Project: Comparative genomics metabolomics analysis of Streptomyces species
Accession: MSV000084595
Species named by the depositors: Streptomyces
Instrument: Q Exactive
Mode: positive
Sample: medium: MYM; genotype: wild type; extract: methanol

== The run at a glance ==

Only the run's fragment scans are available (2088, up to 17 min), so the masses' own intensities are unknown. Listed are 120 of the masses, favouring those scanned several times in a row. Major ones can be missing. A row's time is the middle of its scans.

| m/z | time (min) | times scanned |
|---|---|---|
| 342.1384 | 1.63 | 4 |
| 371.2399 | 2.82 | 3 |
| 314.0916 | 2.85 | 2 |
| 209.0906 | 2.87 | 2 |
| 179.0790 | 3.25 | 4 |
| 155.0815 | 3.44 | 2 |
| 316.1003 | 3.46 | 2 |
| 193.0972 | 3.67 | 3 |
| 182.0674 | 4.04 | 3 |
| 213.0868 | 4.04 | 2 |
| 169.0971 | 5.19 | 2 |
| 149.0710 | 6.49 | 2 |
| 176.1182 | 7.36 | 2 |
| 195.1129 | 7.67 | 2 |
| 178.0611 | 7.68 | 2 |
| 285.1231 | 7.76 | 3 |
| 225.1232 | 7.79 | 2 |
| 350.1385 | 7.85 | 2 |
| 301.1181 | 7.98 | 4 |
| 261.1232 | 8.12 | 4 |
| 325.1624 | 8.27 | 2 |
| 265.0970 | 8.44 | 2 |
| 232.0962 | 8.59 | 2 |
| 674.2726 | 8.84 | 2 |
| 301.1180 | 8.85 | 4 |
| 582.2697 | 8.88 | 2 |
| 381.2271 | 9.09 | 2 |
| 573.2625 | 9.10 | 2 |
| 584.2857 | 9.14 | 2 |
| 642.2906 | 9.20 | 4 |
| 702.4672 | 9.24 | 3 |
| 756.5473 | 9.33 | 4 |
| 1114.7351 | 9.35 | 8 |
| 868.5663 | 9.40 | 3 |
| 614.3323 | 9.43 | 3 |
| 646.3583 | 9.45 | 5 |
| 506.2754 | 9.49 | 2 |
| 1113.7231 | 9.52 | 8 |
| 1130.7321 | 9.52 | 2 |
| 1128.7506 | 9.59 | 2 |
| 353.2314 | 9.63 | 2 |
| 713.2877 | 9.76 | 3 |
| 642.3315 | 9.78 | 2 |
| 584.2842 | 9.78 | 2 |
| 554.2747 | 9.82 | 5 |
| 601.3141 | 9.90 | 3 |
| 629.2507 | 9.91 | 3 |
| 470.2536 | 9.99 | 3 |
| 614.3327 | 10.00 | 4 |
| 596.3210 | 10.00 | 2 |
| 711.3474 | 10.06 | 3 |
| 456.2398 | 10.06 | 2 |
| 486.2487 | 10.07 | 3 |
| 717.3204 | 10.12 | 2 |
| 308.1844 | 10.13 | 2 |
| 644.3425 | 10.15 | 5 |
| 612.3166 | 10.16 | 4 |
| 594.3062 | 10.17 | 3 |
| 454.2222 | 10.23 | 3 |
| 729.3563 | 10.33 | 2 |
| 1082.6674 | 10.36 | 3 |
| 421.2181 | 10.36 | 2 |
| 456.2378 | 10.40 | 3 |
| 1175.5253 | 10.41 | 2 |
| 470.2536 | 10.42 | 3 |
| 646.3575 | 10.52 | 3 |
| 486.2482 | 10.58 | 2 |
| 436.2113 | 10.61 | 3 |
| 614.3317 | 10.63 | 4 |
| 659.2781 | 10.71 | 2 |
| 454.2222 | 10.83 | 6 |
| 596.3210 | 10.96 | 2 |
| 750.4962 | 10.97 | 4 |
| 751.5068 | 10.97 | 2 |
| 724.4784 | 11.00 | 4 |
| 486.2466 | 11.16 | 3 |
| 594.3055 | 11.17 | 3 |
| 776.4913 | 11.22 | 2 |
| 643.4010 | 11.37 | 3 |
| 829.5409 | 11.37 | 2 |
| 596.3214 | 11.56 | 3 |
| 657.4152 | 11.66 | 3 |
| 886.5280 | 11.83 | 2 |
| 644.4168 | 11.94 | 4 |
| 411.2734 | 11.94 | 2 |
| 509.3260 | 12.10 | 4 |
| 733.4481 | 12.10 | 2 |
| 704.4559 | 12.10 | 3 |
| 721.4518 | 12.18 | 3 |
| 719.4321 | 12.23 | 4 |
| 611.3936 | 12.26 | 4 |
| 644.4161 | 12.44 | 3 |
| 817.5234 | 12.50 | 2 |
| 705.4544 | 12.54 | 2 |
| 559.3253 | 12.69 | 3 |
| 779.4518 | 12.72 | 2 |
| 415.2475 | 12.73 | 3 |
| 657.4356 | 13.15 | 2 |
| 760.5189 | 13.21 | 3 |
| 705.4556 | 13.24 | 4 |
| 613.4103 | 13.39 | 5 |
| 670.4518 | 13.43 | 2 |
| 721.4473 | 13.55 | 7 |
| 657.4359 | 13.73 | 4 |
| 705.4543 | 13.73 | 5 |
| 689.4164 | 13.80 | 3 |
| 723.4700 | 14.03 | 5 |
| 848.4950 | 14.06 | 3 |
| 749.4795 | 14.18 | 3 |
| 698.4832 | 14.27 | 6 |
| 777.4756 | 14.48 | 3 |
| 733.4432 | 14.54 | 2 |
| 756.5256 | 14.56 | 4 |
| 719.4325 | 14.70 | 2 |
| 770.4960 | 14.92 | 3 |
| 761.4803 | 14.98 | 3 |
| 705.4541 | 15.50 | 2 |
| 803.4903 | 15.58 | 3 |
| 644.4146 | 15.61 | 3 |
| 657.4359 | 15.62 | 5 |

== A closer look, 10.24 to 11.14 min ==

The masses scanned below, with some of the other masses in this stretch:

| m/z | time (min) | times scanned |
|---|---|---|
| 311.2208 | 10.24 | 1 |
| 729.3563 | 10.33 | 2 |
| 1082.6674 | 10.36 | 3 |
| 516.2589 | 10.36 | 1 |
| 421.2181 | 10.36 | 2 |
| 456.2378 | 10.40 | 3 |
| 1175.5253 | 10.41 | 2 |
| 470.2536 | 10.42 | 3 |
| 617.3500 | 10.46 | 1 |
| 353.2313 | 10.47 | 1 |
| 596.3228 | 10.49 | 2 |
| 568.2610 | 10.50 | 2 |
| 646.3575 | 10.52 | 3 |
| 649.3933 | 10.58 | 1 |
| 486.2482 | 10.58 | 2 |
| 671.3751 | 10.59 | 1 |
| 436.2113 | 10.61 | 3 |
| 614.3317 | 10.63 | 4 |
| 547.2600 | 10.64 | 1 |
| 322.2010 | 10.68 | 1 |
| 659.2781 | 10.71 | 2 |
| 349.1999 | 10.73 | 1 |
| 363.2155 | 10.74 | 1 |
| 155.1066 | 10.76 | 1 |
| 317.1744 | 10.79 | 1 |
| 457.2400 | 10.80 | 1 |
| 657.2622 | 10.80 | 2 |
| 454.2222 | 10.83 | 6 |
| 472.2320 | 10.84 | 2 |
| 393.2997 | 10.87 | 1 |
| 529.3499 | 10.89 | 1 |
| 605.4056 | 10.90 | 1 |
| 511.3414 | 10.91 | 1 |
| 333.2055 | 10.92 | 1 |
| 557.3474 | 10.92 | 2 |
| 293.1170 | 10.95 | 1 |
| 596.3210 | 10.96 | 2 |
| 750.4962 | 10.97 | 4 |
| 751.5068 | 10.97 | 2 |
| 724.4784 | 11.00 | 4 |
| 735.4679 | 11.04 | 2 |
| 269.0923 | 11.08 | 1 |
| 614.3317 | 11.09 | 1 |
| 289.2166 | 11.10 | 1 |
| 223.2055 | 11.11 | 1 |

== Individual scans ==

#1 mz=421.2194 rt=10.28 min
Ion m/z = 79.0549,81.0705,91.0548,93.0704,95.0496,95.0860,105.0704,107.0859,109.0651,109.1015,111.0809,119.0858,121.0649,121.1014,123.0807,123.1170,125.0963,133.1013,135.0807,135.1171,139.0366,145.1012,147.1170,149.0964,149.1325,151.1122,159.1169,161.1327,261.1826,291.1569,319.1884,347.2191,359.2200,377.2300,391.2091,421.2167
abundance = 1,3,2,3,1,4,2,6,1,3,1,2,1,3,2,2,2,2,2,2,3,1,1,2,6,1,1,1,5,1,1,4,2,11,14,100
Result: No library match. Ranked ion formulas (unconfirmed): C21H34NaO7+, score 0.27. Precursor loses CH2O to 391.2091, CO2 to 377.2300, C2H2O3 to 347.2191. Fragments with one fitting formula: 161.1327 C12H17+, 159.1169 C12H15+, 151.1122 C10H15O+, 149.1325 C11H17+, 149.0964 C10H13O+, 147.1170 C11H15+, 145.1012 C11H13+, 135.1171 C10H15+, 135.0807 C9H11O+, 133.1013 C10H13+, 125.0963 C8H13O+, 123.1170 C9H15+, 123.0807 C8H11O+, 121.1014 C9H13+, 121.0649 C8H9O+, 119.0858 C9H11+, 111.0809 C7H11O+, 109.1015 C8H13+, 109.0651 C7H9O+, 107.0859 C8H11+, 105.0704 C8H9+, 95.0860 C7H11+, 95.0496 C6H7O+, 93.0704 C7H9+, 91.0548 C7H7+, 81.0705 C6H9+, 79.0549 C6H7+.

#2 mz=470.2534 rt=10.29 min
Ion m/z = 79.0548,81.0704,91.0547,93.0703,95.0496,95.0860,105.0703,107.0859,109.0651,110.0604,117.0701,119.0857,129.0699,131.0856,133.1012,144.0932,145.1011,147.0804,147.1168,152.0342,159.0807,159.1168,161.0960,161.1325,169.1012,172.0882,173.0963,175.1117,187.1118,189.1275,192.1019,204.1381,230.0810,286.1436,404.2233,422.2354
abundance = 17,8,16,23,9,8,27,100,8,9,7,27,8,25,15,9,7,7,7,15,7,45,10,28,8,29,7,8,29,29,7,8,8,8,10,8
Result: Ion formula probably C27H36NO6+. (p = 0.59).
Fragment ions:
- 404.2233 C26H30NO3+
- 286.1436 C17H20NO3+
- 230.0810 C13H12NO3+
- 204.1381 C13H18NO+
- 192.1019 C11H14NO2+
- 189.1275 C13H17O+
- 187.1118 C13H15O+
- 175.1117 C12H15O+
- 173.0963 C12H13O+
- 172.0882 C12H12O+•
- 169.1012 C13H13+
- 161.1325 C12H17+
- 161.0960 C11H13O+
- 159.1168 C12H15+
- 159.0807 C11H11O+
- 152.0342 C7H6NO3+
- 147.1168 C11H15+
- 147.0804 C10H11O+
- 145.1011 C11H13+
- 133.1012 C10H13+
- 131.0856 C10H11+
- 129.0699 C10H9+
- 119.0857 C9H11+
- 117.0701 C9H9+
- 110.0604 C6H8NO+
- 109.0651 C7H9O+
- 107.0859 C8H11+
- 105.0703 C8H9+
- 95.0860 C7H11+
- 95.0496 C6H7O+
- 93.0703 C7H9+
- 91.0547 C7H7+
- 81.0704 C6H9+
- 79.0548 C6H7+

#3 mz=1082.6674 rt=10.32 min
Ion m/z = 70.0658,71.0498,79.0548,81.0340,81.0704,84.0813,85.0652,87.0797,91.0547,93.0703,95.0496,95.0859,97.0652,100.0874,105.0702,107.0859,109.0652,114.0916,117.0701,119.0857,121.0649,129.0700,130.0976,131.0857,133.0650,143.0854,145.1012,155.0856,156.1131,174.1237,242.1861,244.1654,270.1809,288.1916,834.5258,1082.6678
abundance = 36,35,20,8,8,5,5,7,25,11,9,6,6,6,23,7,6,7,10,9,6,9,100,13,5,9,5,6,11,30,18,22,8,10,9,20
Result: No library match. No formula scored well. Fragments with one fitting formula: 174.1237 C7H16N3O2+, 156.1131 C7H14N3O+, 155.0856 C12H11+, 145.1012 C11H13+, 143.0854 C11H11+, 131.0857 C10H11+, 130.0976 C5H12N3O+, 129.0700 C10H9+, 121.0649 C8H9O+, 119.0857 C9H11+, 117.0701 C9H9+, 114.0916 C6H12NO+, 109.0652 C7H9O+, 107.0859 C8H11+, 105.0702 C8H9+, 100.0874 C4H10N3+, 97.0652 C6H9O+, 95.0859 C7H11+, 95.0496 C6H7O+, 93.0703 C7H9+, 91.0547 C7H7+, 85.0652 C5H9O+, 84.0813 C5H10N+, 81.0704 C6H9+, 81.0340 C5H5O+, 79.0548 C6H7+, 71.0498 C4H7O+, 70.0658 C4H8N+.

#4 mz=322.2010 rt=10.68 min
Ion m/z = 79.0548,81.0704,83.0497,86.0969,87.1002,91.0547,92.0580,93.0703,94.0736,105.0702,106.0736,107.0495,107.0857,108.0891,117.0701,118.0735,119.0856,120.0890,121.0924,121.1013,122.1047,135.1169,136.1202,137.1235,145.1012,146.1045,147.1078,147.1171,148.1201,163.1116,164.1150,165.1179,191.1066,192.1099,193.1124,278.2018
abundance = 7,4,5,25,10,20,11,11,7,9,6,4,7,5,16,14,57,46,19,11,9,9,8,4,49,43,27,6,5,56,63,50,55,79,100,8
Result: Ion formula C18H28NO4+; adduct and structure open. Some main peaks are unassigned, so the spectrum may be mixed.

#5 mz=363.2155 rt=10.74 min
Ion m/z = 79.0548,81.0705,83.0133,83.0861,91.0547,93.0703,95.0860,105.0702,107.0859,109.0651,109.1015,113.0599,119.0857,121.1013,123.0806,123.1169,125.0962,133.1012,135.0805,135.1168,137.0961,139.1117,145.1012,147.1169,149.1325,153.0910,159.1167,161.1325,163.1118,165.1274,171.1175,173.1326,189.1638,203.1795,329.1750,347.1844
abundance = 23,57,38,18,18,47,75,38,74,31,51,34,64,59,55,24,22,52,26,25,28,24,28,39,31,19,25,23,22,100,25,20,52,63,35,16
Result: Ion formula probably C21H31O5+. (p = 0.87).
Fragment ions:
- 329.1750 C20H25O4+
- 203.1795 C15H23+
- 189.1638 C14H21+
- 173.1326 C13H17+
- 171.1175 C13H15+
- 165.1274 C11H17O+
- 163.1118 C11H15O+
- 161.1325 C12H17+
- 159.1167 C12H15+
- 153.0910 C9H13O2+
- 149.1325 C11H17+
- 147.1169 C11H15+
- 145.1012 C11H13+
- 139.1117 C9H15O+
- 137.0961 C9H13O+
- 135.1168 C10H15+
- 135.0805 C9H11O+
- 133.1012 C10H13+
- 125.0962 C8H13O+
- 123.1169 C9H15+
- 123.0806 C8H11O+
- 121.1013 C9H13+
- 119.0857 C9H11+
- 113.0599 C6H9O2+
- 109.1015 C8H13+
- 109.0651 C7H9O+
- 107.0859 C8H11+
- 105.0702 C8H9+
- 95.0860 C7H11+
- 93.0703 C7H9+
- 91.0547 C7H7+
- 83.0861 C6H11+
- 83.0133 C4H3O2+
- 81.0705 C6H9+
- 79.0548 C6H7+

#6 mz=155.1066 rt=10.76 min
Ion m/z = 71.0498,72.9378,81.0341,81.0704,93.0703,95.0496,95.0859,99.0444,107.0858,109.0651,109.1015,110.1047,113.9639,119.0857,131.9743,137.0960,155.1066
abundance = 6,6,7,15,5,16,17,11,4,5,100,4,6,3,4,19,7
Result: Ion C9H15O2+, likely [M+H]+ of C9H14O2; structure open. (p = 0.96).
Fragment ions:
- 155.1066 C9H15O2+ precursor
- 137.0960 C9H13O+
- 109.1015 C8H13+
- 109.0651 C7H9O+
- 107.0858 C8H11+
- 99.0444 C5H7O2+
- 95.0859 C7H11+
- 95.0496 C6H7O+
- 93.0703 C7H9+
- 81.0704 C6H9+
- 81.0341 C5H5O+
- 71.0498 C4H7O+
Ranked candidates for C9H14O2 [M+H]+:
- 2-nonen-4-olide, CCCCCC1C=CC(=O)O1, p=43%
- 2-butan-2-yl-2,3-dihydropyran-6-one, CCC(C)C1CC=CC(=O)O1, p=5%
- 2-butyl-3-methyl-2H-furan-5-one, CCCCC1OC(=O)C=C1C, p=3%
- something else, p=49%

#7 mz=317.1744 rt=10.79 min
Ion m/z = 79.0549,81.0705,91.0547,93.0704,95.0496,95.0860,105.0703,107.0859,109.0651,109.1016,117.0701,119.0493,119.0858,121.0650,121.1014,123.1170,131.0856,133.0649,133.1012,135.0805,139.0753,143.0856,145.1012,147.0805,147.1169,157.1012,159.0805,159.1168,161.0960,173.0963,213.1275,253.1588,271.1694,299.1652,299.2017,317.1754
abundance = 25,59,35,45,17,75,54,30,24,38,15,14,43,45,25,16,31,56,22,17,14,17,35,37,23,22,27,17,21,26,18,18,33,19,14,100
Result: Ion formula C19H25O4+; adduct and structure open. (p = 1.00).
Fragment ions:
- 317.1754 C19H25O4+ precursor
- 299.1652 C19H23O3+
- 271.1694 C18H23O2+
- 253.1588 C18H21O+
- 213.1275 C15H17O+
- 173.0963 C12H13O+
- 161.0960 C11H13O+
- 159.1168 C12H15+
- 159.0805 C11H11O+
- 157.1012 C12H13+
- 147.1169 C11H15+
- 147.0805 C10H11O+
- 145.1012 C11H13+
- 143.0856 C11H11+
- 139.0753 C8H11O2+
- 135.0805 C9H11O+
- 133.1012 C10H13+
- 133.0649 C9H9O+
- 131.0856 C10H11+
- 123.1170 C9H15+
- 121.1014 C9H13+
- 121.0650 C8H9O+
- 119.0858 C9H11+
- 119.0493 C8H7O+
- 117.0701 C9H9+
- 109.1016 C8H13+
- 109.0651 C7H9O+
- 107.0859 C8H11+
- 105.0703 C8H9+
- 95.0860 C7H11+
- 95.0496 C6H7O+
- 93.0704 C7H9+
- 91.0547 C7H7+
- 81.0705 C6H9+
- 79.0549 C6H7+

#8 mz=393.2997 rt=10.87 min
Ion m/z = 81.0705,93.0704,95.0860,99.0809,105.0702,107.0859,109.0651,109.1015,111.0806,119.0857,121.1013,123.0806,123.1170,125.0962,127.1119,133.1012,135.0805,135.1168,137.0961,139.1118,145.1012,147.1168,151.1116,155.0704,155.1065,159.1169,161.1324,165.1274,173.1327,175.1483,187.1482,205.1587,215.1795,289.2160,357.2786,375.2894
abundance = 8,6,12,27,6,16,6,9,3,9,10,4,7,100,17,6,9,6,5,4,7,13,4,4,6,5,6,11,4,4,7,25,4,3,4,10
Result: Ion formula C24H41O4+; adduct and structure open. (p = 0.99).
Fragment ions:
- 375.2894 C24H39O3+
- 357.2786 C24H37O2+
- 205.1587 C14H21O+
- 187.1482 C14H19+
- 175.1483 C13H19+
- 173.1327 C13H17+
- 165.1274 C11H17O+
- 161.1324 C12H17+
- 159.1169 C12H15+
- 155.1065 C9H15O2+
- 151.1116 C10H15O+
- 147.1168 C11H15+
- 145.1012 C11H13+
- 137.0961 C9H13O+
- 135.1168 C10H15+
- 135.0805 C9H11O+
- 133.1012 C10H13+
- 127.1119 C8H15O+
- 125.0962 C8H13O+
- 123.1170 C9H15+
- 121.1013 C9H13+
- 119.0857 C9H11+
- 109.1015 C8H13+
- 109.0651 C7H9O+
- 107.0859 C8H11+
- 105.0702 C8H9+
- 99.0809 C6H11O+
- 95.0860 C7H11+
- 93.0704 C7H9+
- 81.0705 C6H9+

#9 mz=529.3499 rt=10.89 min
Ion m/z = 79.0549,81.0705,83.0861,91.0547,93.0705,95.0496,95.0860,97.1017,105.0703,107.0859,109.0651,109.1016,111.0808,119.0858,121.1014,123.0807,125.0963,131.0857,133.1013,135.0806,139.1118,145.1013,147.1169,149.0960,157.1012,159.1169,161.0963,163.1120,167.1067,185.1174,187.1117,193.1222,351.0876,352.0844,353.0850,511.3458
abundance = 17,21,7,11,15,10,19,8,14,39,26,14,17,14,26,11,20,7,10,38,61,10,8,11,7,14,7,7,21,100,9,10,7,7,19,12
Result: Ion formula C32H49O6+; adduct and structure open. (p = 0.97).
Fragment ions:
- 193.1222 C12H17O2+
- 187.1117 C13H15O+
- 185.1174 C10H17O3+
- 167.1067 C10H15O2+
- 163.1120 C11H15O+
- 161.0963 C11H13O+
- 159.1169 C12H15+
- 157.1012 C12H13+
- 149.0960 C10H13O+
- 147.1169 C11H15+
- 145.1013 C11H13+
- 139.1118 C9H15O+
- 135.0806 C9H11O+
- 133.1013 C10H13+
- 131.0857 C10H11+
- 125.0963 C8H13O+
- 123.0807 C8H11O+
- 121.1014 C9H13+
- 119.0858 C9H11+
- 111.0808 C7H11O+
- 109.1016 C8H13+
- 109.0651 C7H9O+
- 107.0859 C8H11+
- 105.0703 C8H9+
- 97.1017 C7H13+
- 95.0860 C7H11+
- 95.0496 C6H7O+
- 93.0705 C7H9+
- 91.0547 C7H7+
- 83.0861 C6H11+
- 81.0705 C6H9+
- 79.0549 C6H7+

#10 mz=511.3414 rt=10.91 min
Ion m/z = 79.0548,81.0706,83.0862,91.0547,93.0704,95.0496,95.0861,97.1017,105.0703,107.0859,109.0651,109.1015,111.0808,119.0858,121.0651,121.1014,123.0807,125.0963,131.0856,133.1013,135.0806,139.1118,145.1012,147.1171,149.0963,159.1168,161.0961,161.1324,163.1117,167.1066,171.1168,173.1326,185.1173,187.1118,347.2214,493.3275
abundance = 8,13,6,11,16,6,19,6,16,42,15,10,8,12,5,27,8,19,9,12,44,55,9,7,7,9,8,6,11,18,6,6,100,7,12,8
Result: Ion formula C32H47O5+; adduct and structure open. (p = 1.00).
Fragment ions:
- 347.2214 C21H31O4+
- 187.1118 C13H15O+
- 185.1173 C10H17O3+
- 173.1326 C13H17+
- 171.1168 C13H15+
- 167.1066 C10H15O2+
- 163.1117 C11H15O+
- 161.1324 C12H17+
- 161.0961 C11H13O+
- 159.1168 C12H15+
- 149.0963 C10H13O+
- 147.1171 C11H15+
- 145.1012 C11H13+
- 139.1118 C9H15O+
- 135.0806 C9H11O+
- 133.1013 C10H13+
- 131.0856 C10H11+
- 125.0963 C8H13O+
- 123.0807 C8H11O+
- 121.1014 C9H13+
- 121.0651 C8H9O+
- 119.0858 C9H11+
- 111.0808 C7H11O+
- 109.1015 C8H13+
- 109.0651 C7H9O+
- 107.0859 C8H11+
- 105.0703 C8H9+
- 97.1017 C7H13+
- 95.0861 C7H11+
- 95.0496 C6H7O+
- 93.0704 C7H9+
- 91.0547 C7H7+
- 83.0862 C6H11+
- 81.0706 C6H9+
- 79.0548 C6H7+

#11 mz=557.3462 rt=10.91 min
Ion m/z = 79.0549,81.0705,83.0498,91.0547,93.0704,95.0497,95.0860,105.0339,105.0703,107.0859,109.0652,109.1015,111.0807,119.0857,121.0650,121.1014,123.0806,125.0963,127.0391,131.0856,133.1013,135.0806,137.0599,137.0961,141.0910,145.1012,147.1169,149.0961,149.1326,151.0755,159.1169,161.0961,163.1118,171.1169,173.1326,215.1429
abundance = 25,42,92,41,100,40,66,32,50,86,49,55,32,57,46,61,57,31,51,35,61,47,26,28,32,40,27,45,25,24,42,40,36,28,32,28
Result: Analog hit: Alisol C monoacetate | CC(=O)OC(CC(C)C1=C2CC(O)C3C4(C)CCC(=O)C(C)(C)C4CCC3(C)C2(C)CC1=O)C1OC1(C)C | [M+H]+ | delta +27.9949 | +CO. Ion C33H49O7+, neutral C33H48O7. The formula is firmer than the structure.
Fragment ions:
- 215.1429 C15H19O+
- 173.1326 C13H17+
- 171.1169 C13H15+
- 163.1118 C11H15O+
- 161.0961 C11H13O+
- 159.1169 C12H15+
- 151.0755 C9H11O2+
- 149.1326 C11H17+
- 149.0961 C10H13O+
- 147.1169 C11H15+
- 145.1012 C11H13+
- 137.0961 C9H13O+
- 137.0599 C8H9O2+
- 135.0806 C9H11O+
- 133.1013 C10H13+
- 131.0856 C10H11+
- 127.0391 C6H7O3+
- 123.0806 C8H11O+
- 121.1014 C9H13+
- 121.0650 C8H9O+
- 119.0857 C9H11+
- 109.1015 C8H13+
- 109.0652 C7H9O+
- 107.0859 C8H11+
- 105.0703 C8H9+
- 95.0860 C7H11+
- 95.0497 C6H7O+
- 93.0704 C7H9+
- 91.0547 C7H7+
- 83.0498 C5H7O+
- 81.0705 C6H9+

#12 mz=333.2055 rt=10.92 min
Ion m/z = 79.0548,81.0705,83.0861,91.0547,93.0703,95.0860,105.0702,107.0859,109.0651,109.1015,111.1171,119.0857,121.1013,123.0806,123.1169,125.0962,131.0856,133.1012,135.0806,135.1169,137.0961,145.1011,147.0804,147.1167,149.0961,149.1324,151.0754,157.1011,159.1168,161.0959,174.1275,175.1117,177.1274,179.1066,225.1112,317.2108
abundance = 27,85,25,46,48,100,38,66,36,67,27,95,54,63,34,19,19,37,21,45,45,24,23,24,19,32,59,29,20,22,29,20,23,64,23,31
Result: Ion C20H29O4+, likely [M+H]+ of C20H28O4; structure open. (p = 0.84).
Fragment ions:
- 179.1066 C11H15O2+
- 177.1274 C12H17O+
- 175.1117 C12H15O+
- 161.0959 C11H13O+
- 159.1168 C12H15+
- 157.1011 C12H13+
- 151.0754 C9H11O2+
- 149.1324 C11H17+
- 149.0961 C10H13O+
- 147.1167 C11H15+
- 147.0804 C10H11O+
- 145.1011 C11H13+
- 137.0961 C9H13O+
- 135.1169 C10H15+
- 135.0806 C9H11O+
- 133.1012 C10H13+
- 131.0856 C10H11+
- 125.0962 C8H13O+
- 123.1169 C9H15+
- 123.0806 C8H11O+
- 121.1013 C9H13+
- 119.0857 C9H11+
- 111.1171 C8H15+
- 109.1015 C8H13+
- 109.0651 C7H9O+
- 107.0859 C8H11+
- 105.0702 C8H9+
- 95.0860 C7H11+
- 93.0703 C7H9+
- 91.0547 C7H7+
- 83.0861 C6H11+
- 81.0705 C6H9+
- 79.0548 C6H7+
Ranked candidates for C20H28O4 [M+H]+:
- pinusolidic acid, C=C1CCC2C(C)(C(=O)O)CCCC2(C)C1CCC1=CCOC1=O, p=7%
- CC1=CC(=O)CC2C1(C)CCC(C)C2(C)CCC1=CC(=O)OC1O, p=3%
- something else, p=90%

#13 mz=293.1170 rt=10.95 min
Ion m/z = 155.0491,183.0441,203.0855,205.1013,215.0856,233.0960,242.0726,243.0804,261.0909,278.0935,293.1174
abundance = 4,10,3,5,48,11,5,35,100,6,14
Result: Ion formula C19H17O3+; adduct and structure open. (p = 1.00).
Fragment ions:
- 293.1174 C19H17O3+ precursor
- 261.0909 C18H13O2+
- 243.0804 C18H11O+
- 233.0960 C17H13O+
- 215.0856 C17H11+
- 205.1013 C16H13+
- 183.0441 C12H7O2+
- 155.0491 C11H7O+

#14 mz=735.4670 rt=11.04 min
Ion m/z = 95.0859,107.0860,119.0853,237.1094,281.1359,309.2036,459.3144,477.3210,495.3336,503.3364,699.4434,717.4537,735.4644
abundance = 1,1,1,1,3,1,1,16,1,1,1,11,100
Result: Ion C39H68NaO11+, likely [M+Na]+ of C39H68O11; structure open. (p = 0.92).
Fragment ions:
- 735.4644 C39H68NaO11+ precursor
- 495.3336 C28H47O7+
- 281.1359 C13H22NaO5+
- 237.1094 C11H18NaO4+
- 107.0860 C8H11+

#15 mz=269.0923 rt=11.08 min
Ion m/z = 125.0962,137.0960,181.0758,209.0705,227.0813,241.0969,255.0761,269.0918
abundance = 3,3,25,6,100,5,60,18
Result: Ion C15H13N2O3+, likely [M+H]+ of C15H12N2O3; structure open. (p = 0.98).
Fragment ions:
- 269.0918 C15H13N2O3+ precursor
- 255.0761 C14H11N2O3+
- 241.0969 C14H13N2O2+
- 227.0813 C13H11N2O2+
- 209.0705 C13H9N2O+
- 181.0758 C12H9N2+
Ranked candidates for C15H12N2O3 [M+H]+:
- COC(=O)c1cc2c([nH]c3ccccc32)c(C(C)=O)n1, p=25%
- COC(=O)c1cc2c([nH]c3ccccc32)c(C=CO)n1 (in silico), p=5%
- COC(=O)c1nc(C=O)c2[nH]c3ccccc3c2c1C, p=5%
- something else, p=65%

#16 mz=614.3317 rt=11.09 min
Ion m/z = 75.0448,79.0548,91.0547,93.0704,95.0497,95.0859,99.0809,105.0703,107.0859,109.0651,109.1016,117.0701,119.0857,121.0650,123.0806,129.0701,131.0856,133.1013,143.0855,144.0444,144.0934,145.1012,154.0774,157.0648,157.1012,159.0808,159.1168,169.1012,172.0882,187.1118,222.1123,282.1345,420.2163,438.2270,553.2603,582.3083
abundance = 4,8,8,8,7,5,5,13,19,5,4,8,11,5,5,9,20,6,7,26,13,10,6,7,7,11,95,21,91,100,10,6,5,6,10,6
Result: Ion formula probably C34H48NO9+. (p = 0.61).
Fragment ions:
- 582.3083 C33H44NO8+
- 438.2270 C26H32NO5+
- 420.2163 C26H30NO4+
- 282.1345 C14H20NO5+
- 222.1123 C12H16NO3+
- 187.1118 C13H15O+
- 172.0882 C12H12O+•
- 169.1012 C13H13+
- 159.1168 C12H15+
- 159.0808 C11H11O+
- 157.1012 C12H13+
- 157.0648 C11H9O+
- 145.1012 C11H13+
- 144.0934 C11H12+•
- 143.0855 C11H11+
- 133.1013 C10H13+
- 131.0856 C10H11+
- 129.0701 C10H9+
- 123.0806 C8H11O+
- 121.0650 C8H9O+
- 119.0857 C9H11+
- 117.0701 C9H9+
- 109.1016 C8H13+
- 109.0651 C7H9O+
- 107.0859 C8H11+
- 105.0703 C8H9+
- 99.0809 C6H11O+
- 95.0859 C7H11+
- 95.0497 C6H7O+
- 93.0704 C7H9+
- 91.0547 C7H7+
- 79.0548 C6H7+
- 75.0448 C3H7O2+

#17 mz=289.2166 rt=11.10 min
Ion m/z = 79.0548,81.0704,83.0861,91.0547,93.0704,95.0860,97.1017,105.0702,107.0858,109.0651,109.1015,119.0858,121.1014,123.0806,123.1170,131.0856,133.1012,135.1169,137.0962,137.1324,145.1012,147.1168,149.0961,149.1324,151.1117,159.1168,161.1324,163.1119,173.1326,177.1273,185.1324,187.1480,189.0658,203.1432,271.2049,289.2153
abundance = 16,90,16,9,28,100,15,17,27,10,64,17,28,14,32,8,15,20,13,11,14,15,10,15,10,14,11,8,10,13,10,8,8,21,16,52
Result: Ion formula C19H29O2+; adduct and structure open. (p = 1.00).
Fragment ions:
- 289.2153 C19H29O2+ precursor
- 203.1432 C14H19O+
- 187.1480 C14H19+
- 185.1324 C14H17+
- 177.1273 C12H17O+
- 173.1326 C13H17+
- 163.1119 C11H15O+
- 161.1324 C12H17+
- 159.1168 C12H15+
- 151.1117 C10H15O+
- 149.1324 C11H17+
- 149.0961 C10H13O+
- 147.1168 C11H15+
- 145.1012 C11H13+
- 137.1324 C10H17+
- 137.0962 C9H13O+
- 135.1169 C10H15+
- 133.1012 C10H13+
- 131.0856 C10H11+
- 123.1170 C9H15+
- 123.0806 C8H11O+
- 121.1014 C9H13+
- 119.0858 C9H11+
- 109.1015 C8H13+
- 109.0651 C7H9O+
- 107.0858 C8H11+
- 105.0702 C8H9+
- 97.1017 C7H13+
- 95.0860 C7H11+
- 93.0704 C7H9+
- 91.0547 C7H7+
- 83.0861 C6H11+
- 81.0704 C6H9+
- 79.0548 C6H7+

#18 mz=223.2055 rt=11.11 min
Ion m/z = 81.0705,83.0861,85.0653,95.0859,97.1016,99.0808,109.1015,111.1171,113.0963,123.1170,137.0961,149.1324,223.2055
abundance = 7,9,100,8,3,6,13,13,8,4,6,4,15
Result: Ion formula C15H27O+; adduct and structure open. (p = 1.00).
Fragment ions:
- 223.2055 C15H27O+ precursor
- 137.0961 C9H13O+
- 123.1170 C9H15+
- 113.0963 C7H13O+
- 111.1171 C8H15+
- 109.1015 C8H13+
- 99.0808 C6H11O+
- 95.0859 C7H11+
- 85.0653 C5H9O+
- 83.0861 C6H11+
- 81.0705 C6H9+

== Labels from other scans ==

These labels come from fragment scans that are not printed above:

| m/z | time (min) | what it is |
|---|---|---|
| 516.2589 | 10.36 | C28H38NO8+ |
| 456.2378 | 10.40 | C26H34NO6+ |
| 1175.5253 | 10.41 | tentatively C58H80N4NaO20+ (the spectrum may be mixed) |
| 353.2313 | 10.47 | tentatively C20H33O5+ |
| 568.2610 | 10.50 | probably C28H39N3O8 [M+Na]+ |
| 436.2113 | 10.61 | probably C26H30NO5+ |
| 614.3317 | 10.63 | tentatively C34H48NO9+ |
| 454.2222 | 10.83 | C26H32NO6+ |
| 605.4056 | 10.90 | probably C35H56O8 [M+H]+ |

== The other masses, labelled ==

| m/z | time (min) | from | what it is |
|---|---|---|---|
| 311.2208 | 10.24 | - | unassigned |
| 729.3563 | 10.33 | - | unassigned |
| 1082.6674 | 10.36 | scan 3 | unassigned |
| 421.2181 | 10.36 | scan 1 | unassigned |
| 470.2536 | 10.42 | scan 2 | tentatively C27H36NO6+ |
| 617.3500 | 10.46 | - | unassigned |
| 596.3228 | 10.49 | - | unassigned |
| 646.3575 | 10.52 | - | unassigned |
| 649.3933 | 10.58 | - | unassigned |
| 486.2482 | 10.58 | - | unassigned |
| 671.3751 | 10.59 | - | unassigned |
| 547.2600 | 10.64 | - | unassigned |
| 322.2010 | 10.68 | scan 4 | probably C18H28NO4+ (the spectrum may be mixed) |
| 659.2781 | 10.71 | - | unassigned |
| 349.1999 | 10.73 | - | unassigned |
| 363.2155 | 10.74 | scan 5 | tentatively C21H31O5+ |
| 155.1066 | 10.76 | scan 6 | probably C9H14O2 [M+H]+ |
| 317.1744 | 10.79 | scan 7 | C19H25O4+ |
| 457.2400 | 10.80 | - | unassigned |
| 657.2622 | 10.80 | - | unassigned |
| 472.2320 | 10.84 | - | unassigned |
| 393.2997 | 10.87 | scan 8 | C24H41O4+ |
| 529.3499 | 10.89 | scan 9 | C32H49O6+ |
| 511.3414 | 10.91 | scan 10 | C32H47O5+ |
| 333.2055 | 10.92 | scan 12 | probably C20H28O4 [M+H]+ |
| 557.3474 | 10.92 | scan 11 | probably C33H48O7 [M+H]+ |
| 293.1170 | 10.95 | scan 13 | C19H17O3+ |
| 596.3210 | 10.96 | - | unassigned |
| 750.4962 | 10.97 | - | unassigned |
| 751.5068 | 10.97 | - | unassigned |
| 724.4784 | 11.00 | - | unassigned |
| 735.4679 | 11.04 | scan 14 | probably C39H68O11 [M+Na]+ |
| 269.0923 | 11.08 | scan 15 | probably C15H12N2O3 [M+H]+ |
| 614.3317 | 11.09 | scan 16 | tentatively C34H48NO9+ |
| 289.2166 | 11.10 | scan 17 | C19H29O2+ |
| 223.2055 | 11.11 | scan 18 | C15H27O+ |